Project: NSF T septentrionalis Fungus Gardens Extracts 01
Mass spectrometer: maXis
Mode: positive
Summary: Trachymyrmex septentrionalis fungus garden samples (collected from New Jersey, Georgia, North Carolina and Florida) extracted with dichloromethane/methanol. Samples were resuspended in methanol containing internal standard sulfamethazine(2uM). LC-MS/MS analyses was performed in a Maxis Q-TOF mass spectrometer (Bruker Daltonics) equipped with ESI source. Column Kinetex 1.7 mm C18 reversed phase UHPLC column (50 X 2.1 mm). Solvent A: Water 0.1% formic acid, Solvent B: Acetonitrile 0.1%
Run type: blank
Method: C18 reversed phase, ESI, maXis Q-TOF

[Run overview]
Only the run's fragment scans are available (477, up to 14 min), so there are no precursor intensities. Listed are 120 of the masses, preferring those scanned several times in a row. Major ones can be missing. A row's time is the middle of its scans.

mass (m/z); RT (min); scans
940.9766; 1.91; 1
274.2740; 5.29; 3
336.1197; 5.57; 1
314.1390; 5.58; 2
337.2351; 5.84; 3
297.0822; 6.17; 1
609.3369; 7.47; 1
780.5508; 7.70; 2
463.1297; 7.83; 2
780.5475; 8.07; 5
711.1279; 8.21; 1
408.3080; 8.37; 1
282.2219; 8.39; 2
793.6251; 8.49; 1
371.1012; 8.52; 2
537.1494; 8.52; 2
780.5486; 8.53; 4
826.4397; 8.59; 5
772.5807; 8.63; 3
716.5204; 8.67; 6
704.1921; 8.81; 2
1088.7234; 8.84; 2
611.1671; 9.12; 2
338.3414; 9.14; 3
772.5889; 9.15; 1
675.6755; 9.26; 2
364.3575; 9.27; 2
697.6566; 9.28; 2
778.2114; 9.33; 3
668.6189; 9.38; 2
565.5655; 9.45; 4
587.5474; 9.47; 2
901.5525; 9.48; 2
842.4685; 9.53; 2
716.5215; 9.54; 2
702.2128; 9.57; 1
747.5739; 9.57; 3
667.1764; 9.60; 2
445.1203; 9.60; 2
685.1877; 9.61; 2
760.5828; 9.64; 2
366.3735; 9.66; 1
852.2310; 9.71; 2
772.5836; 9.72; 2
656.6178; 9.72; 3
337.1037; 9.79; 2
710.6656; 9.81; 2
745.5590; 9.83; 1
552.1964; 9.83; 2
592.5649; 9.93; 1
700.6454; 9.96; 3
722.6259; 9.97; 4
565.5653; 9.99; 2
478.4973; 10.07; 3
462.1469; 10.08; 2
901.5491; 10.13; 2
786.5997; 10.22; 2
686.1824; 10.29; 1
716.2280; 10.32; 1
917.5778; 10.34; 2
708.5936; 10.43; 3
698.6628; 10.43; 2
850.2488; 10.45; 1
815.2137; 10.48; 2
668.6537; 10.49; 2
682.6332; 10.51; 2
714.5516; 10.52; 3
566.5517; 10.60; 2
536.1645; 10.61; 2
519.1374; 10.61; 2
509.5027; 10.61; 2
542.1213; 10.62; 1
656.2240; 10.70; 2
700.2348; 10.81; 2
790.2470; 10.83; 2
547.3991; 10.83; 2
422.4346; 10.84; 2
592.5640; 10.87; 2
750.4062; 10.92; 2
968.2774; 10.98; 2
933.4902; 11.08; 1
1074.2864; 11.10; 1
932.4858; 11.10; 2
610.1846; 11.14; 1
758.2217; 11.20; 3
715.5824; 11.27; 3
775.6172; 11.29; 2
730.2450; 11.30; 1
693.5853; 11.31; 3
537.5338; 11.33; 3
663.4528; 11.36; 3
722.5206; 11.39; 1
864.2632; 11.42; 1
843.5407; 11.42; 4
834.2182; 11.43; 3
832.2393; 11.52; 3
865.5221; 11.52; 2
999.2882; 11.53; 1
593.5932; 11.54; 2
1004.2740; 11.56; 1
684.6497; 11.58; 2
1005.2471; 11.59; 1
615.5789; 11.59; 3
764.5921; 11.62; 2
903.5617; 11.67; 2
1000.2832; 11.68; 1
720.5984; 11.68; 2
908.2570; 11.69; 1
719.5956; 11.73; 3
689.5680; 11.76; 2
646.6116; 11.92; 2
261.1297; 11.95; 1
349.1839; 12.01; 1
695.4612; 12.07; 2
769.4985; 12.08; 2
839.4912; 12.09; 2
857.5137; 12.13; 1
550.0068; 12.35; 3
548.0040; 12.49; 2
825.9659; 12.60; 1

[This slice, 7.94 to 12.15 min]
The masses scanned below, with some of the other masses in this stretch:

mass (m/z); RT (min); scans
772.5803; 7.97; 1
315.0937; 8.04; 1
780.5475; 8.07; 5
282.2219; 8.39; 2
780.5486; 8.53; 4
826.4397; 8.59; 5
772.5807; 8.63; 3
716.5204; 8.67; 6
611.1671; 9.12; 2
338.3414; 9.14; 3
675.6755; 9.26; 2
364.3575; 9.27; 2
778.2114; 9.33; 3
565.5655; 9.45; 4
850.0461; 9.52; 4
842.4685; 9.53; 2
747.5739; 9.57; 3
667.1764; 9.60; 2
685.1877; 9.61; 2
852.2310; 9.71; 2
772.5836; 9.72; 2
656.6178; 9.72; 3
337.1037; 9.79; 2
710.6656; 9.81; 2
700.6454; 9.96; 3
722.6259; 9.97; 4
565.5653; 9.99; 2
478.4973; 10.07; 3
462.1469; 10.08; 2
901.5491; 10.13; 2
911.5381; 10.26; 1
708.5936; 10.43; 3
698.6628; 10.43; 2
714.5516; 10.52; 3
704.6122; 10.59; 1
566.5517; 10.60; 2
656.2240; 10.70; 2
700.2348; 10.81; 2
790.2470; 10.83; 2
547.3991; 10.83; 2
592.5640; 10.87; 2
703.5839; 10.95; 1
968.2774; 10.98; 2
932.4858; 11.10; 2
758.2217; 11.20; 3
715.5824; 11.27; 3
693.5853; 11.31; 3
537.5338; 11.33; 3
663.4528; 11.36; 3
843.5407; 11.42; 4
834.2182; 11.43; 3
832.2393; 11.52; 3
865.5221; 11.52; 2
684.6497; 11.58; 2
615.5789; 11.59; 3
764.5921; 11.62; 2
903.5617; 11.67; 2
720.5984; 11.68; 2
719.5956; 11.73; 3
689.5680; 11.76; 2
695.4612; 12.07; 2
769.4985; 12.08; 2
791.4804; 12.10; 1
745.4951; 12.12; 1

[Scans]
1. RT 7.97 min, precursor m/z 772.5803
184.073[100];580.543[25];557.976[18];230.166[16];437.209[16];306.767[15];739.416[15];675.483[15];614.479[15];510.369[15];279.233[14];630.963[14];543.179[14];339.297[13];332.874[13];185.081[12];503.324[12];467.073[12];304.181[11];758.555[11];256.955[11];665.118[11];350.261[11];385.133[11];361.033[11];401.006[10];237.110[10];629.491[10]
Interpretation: Ion formula probably C43H83NO8P+. A better scan would help confirm this.

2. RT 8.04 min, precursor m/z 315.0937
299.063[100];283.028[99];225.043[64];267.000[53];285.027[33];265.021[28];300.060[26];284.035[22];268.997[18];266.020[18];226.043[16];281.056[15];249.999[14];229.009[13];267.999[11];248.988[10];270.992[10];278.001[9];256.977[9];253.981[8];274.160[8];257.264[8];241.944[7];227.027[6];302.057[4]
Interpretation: Reads as siloxane background ion. Confidence 0.95.

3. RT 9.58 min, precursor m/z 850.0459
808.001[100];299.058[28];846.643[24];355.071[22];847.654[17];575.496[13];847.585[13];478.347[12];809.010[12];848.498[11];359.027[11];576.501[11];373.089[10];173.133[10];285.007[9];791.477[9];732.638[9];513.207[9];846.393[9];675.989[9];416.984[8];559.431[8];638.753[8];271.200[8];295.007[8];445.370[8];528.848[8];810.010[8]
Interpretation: Mass differences fit C3H6 to 808.001. No formula scored well. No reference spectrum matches.

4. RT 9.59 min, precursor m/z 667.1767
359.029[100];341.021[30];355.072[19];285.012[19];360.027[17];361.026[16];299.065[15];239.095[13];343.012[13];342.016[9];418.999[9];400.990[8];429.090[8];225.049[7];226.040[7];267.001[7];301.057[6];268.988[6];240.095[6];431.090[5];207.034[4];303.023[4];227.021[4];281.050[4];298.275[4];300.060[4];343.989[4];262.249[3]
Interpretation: Reads as siloxane background ion. Confidence 0.95.

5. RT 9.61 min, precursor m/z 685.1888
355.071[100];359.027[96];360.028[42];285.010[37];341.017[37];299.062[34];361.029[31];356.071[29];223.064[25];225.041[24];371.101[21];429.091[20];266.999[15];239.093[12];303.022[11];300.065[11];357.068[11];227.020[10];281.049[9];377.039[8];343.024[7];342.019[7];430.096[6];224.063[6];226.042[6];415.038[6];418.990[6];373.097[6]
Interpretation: Reads as siloxane background ion. Confidence 0.95.

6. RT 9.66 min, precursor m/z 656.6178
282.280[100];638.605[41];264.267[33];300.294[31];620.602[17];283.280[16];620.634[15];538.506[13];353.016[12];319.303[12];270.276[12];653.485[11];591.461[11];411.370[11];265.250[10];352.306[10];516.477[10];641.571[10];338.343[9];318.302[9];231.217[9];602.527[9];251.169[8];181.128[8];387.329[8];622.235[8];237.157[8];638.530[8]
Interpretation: Likely formula C40H81NO5 ([M+H]+, ion C40H82NO5+).

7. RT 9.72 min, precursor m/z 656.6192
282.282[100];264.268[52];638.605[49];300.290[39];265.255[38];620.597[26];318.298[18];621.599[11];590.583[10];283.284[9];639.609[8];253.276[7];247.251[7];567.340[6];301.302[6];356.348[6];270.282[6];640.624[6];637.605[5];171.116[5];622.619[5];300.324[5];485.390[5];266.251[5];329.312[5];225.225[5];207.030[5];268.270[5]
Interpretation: Ion formula C40H82NO5+; adduct and structure open. A better scan would help confirm this.

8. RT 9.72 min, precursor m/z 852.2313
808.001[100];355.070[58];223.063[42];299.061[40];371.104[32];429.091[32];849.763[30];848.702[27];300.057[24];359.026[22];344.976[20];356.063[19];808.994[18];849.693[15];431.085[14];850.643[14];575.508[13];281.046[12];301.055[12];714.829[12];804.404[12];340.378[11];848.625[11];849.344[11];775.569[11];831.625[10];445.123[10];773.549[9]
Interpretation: Reads as siloxane background ion. A better scan would help confirm this. Confidence 0.93.

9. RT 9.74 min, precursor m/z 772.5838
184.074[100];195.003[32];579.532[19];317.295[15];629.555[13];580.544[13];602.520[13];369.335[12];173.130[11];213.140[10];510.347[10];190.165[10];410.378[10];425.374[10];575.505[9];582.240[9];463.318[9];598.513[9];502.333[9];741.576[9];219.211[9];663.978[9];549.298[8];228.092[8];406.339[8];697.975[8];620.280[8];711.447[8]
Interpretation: Ion formula probably C43H83NO8P+. Confidence 0.81. Likely class: Glycerophospholipids.
Annotated peaks: m/z 580.544 C40H70NO+ | m/z 579.532 C37H71O4+ loss of C6H12NO4P | m/z 575.505 C37H67O4+ loss of C6H16NO4P | m/z 463.318 C24H48O6P+ | m/z 410.378 C29H48N+ | m/z 369.335 C23H45O3+ | m/z 219.211 C16H27+ | m/z 184.074 C5H15NO4P+

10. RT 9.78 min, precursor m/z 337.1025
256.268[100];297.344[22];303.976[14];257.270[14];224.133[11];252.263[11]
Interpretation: Ion formula probably C27H13+. Possibly formed in the source. Some main peaks are unassigned, so the spectrum may be mixed.

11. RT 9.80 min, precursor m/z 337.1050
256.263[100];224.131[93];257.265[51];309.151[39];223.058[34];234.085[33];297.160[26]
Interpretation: Ion formula probably C20H17O5+. Possibly formed in the source. Some main peaks are unassigned, so the spectrum may be mixed.

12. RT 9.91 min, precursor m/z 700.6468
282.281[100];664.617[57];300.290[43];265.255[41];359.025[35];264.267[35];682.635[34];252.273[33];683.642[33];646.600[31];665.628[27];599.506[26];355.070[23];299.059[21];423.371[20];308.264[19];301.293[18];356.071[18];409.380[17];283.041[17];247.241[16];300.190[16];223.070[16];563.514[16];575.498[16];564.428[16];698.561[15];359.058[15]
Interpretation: Ion formula probably C42H86NO6+.

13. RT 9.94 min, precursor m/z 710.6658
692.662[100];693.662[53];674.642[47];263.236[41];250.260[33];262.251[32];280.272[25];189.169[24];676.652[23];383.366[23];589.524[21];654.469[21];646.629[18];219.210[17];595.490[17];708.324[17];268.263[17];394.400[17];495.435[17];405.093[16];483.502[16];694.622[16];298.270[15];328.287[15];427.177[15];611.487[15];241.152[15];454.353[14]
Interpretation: Ion formula C44H88NO5+; adduct and structure open.

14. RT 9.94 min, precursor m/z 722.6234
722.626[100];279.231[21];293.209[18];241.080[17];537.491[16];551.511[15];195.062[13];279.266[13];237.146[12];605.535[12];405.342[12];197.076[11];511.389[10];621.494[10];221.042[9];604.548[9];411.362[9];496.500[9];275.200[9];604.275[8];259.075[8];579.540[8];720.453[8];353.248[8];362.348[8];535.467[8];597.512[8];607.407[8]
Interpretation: Ion formula probably C42H85NNaO6+. Another ion of the same compound would help confirm this.

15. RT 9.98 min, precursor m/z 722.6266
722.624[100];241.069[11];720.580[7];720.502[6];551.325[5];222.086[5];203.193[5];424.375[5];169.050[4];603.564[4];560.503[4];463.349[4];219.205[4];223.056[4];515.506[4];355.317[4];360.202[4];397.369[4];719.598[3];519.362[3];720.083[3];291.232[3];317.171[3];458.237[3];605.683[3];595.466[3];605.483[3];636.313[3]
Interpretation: Ion formula probably C42H85NNaO6+. Another ion of the same compound would help confirm this.

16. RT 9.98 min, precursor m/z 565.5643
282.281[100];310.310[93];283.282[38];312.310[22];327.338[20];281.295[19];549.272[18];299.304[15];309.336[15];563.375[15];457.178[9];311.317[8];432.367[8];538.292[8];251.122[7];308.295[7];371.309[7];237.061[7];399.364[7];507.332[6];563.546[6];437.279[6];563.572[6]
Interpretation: Ion formula C36H73N2O2+; adduct and structure open. A better scan would help confirm this.

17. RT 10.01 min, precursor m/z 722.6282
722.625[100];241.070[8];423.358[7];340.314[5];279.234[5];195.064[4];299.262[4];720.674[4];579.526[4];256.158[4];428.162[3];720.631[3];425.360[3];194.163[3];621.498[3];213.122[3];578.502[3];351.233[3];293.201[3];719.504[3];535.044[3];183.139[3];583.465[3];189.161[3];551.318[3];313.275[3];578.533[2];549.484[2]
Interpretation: Ion formula probably C44H84NO6+.

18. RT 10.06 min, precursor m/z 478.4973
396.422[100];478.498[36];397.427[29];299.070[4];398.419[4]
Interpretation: Ion formula probably C32H64NO+. A better scan would help confirm this.

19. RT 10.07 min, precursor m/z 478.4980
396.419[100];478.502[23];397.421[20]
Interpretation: Ion formula probably C32H64NO+. Confidence 0.75. Likely class: Fatty Acyls.
Chance of each structure for C32H63NO [M+H]+: CCCCCCCCCCCCCCCCCCCCCCCCCC(=O)NC1CCCCC1 (in silico) 0.10 | none of these 0.90
Annotated peaks: m/z 478.502 precursor | m/z 396.419 C26H54NO+ loss of C6H10

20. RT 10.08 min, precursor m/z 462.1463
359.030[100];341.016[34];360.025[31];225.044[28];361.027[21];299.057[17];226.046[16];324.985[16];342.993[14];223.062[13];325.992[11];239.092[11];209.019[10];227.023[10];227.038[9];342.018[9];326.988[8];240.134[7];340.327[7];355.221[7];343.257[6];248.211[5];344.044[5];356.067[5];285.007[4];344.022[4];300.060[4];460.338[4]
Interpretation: Reads as siloxane background ion. Confidence 0.95.

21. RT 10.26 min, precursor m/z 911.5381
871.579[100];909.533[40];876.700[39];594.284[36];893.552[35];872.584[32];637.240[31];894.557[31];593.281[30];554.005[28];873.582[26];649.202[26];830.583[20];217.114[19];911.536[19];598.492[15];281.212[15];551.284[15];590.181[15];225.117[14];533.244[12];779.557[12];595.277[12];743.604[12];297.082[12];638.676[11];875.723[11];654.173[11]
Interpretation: Ion formula probably C50H71N8O8+. Some main peaks are unassigned, so the spectrum may be mixed.

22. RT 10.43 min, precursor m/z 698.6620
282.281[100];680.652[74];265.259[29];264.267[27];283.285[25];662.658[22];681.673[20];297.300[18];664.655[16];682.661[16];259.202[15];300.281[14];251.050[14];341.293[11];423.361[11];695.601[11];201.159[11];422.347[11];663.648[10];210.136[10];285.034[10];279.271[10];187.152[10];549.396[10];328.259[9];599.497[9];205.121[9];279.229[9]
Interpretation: Ion formula C43H88NO5+; adduct and structure open. A better scan would help confirm this.

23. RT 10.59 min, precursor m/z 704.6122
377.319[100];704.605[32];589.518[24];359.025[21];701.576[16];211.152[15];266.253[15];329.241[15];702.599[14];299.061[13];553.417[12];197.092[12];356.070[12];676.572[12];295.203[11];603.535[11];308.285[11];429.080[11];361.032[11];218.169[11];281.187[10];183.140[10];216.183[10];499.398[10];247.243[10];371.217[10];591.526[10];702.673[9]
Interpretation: Ion formula probably C42H83NNaO5+. Another ion of the same compound would help confirm this.

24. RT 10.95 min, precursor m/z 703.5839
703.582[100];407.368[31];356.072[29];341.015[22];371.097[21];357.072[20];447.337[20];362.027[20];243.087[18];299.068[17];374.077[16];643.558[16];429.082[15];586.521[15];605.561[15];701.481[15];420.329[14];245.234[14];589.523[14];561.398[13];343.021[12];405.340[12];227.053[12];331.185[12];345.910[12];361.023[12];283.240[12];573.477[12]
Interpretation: Ion formula probably C39H79N2O8+. Another ion of the same compound would help confirm this.

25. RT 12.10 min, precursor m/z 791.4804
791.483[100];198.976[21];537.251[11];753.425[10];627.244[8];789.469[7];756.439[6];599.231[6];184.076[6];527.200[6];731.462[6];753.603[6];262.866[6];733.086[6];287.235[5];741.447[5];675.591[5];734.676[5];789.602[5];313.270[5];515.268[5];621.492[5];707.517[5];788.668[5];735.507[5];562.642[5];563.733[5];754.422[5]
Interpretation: Ion formula probably C42H73NaO10P+. A better scan would help confirm this.

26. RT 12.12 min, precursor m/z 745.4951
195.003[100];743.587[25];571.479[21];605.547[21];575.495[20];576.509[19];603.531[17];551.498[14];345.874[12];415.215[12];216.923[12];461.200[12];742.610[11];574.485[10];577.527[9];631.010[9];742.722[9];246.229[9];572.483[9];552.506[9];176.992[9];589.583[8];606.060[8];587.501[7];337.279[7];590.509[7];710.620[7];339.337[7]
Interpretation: Ion formula probably C38H75NaO10P+.
Annotated peaks: m/z 605.547 C37H74NaO4+ loss of CHO6P | m/z 603.531 C37H72NaO4+ loss of CH3O6P | m/z 587.501 C36H68NaO4+ loss of C2H7O6P | m/z 551.498 C33H68NaO4+ loss of C5H7O6P | m/z 195.003 C3H9NaO6P+ | m/z 176.992 C3H7NaO5P+

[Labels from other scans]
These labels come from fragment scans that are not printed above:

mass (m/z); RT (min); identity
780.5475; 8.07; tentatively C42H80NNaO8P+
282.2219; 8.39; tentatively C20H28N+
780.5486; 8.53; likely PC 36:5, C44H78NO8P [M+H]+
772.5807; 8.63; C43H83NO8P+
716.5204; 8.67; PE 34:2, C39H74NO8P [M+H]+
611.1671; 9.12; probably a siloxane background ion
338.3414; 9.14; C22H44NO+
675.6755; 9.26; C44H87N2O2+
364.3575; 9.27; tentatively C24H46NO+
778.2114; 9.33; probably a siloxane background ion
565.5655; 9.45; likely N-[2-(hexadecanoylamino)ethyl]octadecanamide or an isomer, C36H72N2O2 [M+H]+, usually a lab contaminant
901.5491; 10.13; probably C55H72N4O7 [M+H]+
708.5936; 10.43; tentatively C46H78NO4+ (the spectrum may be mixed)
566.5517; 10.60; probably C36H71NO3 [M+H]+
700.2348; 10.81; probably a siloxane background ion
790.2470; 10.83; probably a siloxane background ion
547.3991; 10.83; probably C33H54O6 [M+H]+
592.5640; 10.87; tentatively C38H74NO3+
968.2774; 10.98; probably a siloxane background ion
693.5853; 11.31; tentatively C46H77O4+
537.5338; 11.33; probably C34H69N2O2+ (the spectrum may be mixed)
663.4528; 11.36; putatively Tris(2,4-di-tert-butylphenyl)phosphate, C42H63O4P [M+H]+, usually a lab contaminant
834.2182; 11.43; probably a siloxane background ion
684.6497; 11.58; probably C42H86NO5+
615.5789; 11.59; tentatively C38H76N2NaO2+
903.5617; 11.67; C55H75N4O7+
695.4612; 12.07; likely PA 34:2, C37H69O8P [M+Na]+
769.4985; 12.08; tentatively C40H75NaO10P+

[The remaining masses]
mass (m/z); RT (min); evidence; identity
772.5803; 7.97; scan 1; tentatively C43H83NO8P+
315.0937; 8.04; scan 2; probably a siloxane background ion
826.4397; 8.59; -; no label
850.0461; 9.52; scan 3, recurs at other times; no label (perhaps background, or a peak's tail)
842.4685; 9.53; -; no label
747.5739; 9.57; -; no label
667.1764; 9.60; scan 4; probably a siloxane background ion
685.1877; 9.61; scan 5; probably a siloxane background ion
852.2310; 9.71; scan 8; probably a siloxane background ion
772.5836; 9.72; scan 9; tentatively C43H83NO8P+
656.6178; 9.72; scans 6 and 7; probably C40H81NO5 [M+H]+
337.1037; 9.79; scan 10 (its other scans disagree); tentatively C27H13+ (the spectrum may be mixed)
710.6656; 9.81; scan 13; probably C44H88NO5+
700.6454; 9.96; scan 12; tentatively C42H86NO6+
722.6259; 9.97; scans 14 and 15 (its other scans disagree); tentatively C42H85NNaO6+
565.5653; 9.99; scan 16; probably C36H73N2O2+
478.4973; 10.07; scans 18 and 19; tentatively C32H64NO+
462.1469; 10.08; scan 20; probably a siloxane background ion
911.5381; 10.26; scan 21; tentatively C50H71N8O8+ (the spectrum may be mixed)
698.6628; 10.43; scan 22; probably C43H88NO5+
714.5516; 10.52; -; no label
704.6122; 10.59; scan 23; tentatively C42H83NNaO5+
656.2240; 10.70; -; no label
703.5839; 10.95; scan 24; tentatively C39H79N2O8+
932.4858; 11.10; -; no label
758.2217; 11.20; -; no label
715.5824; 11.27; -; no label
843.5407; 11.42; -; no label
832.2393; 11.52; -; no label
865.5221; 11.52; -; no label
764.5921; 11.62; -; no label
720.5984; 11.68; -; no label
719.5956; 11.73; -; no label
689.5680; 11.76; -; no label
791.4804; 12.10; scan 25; tentatively C42H73NaO10P+
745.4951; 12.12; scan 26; tentatively C38H75NaO10P+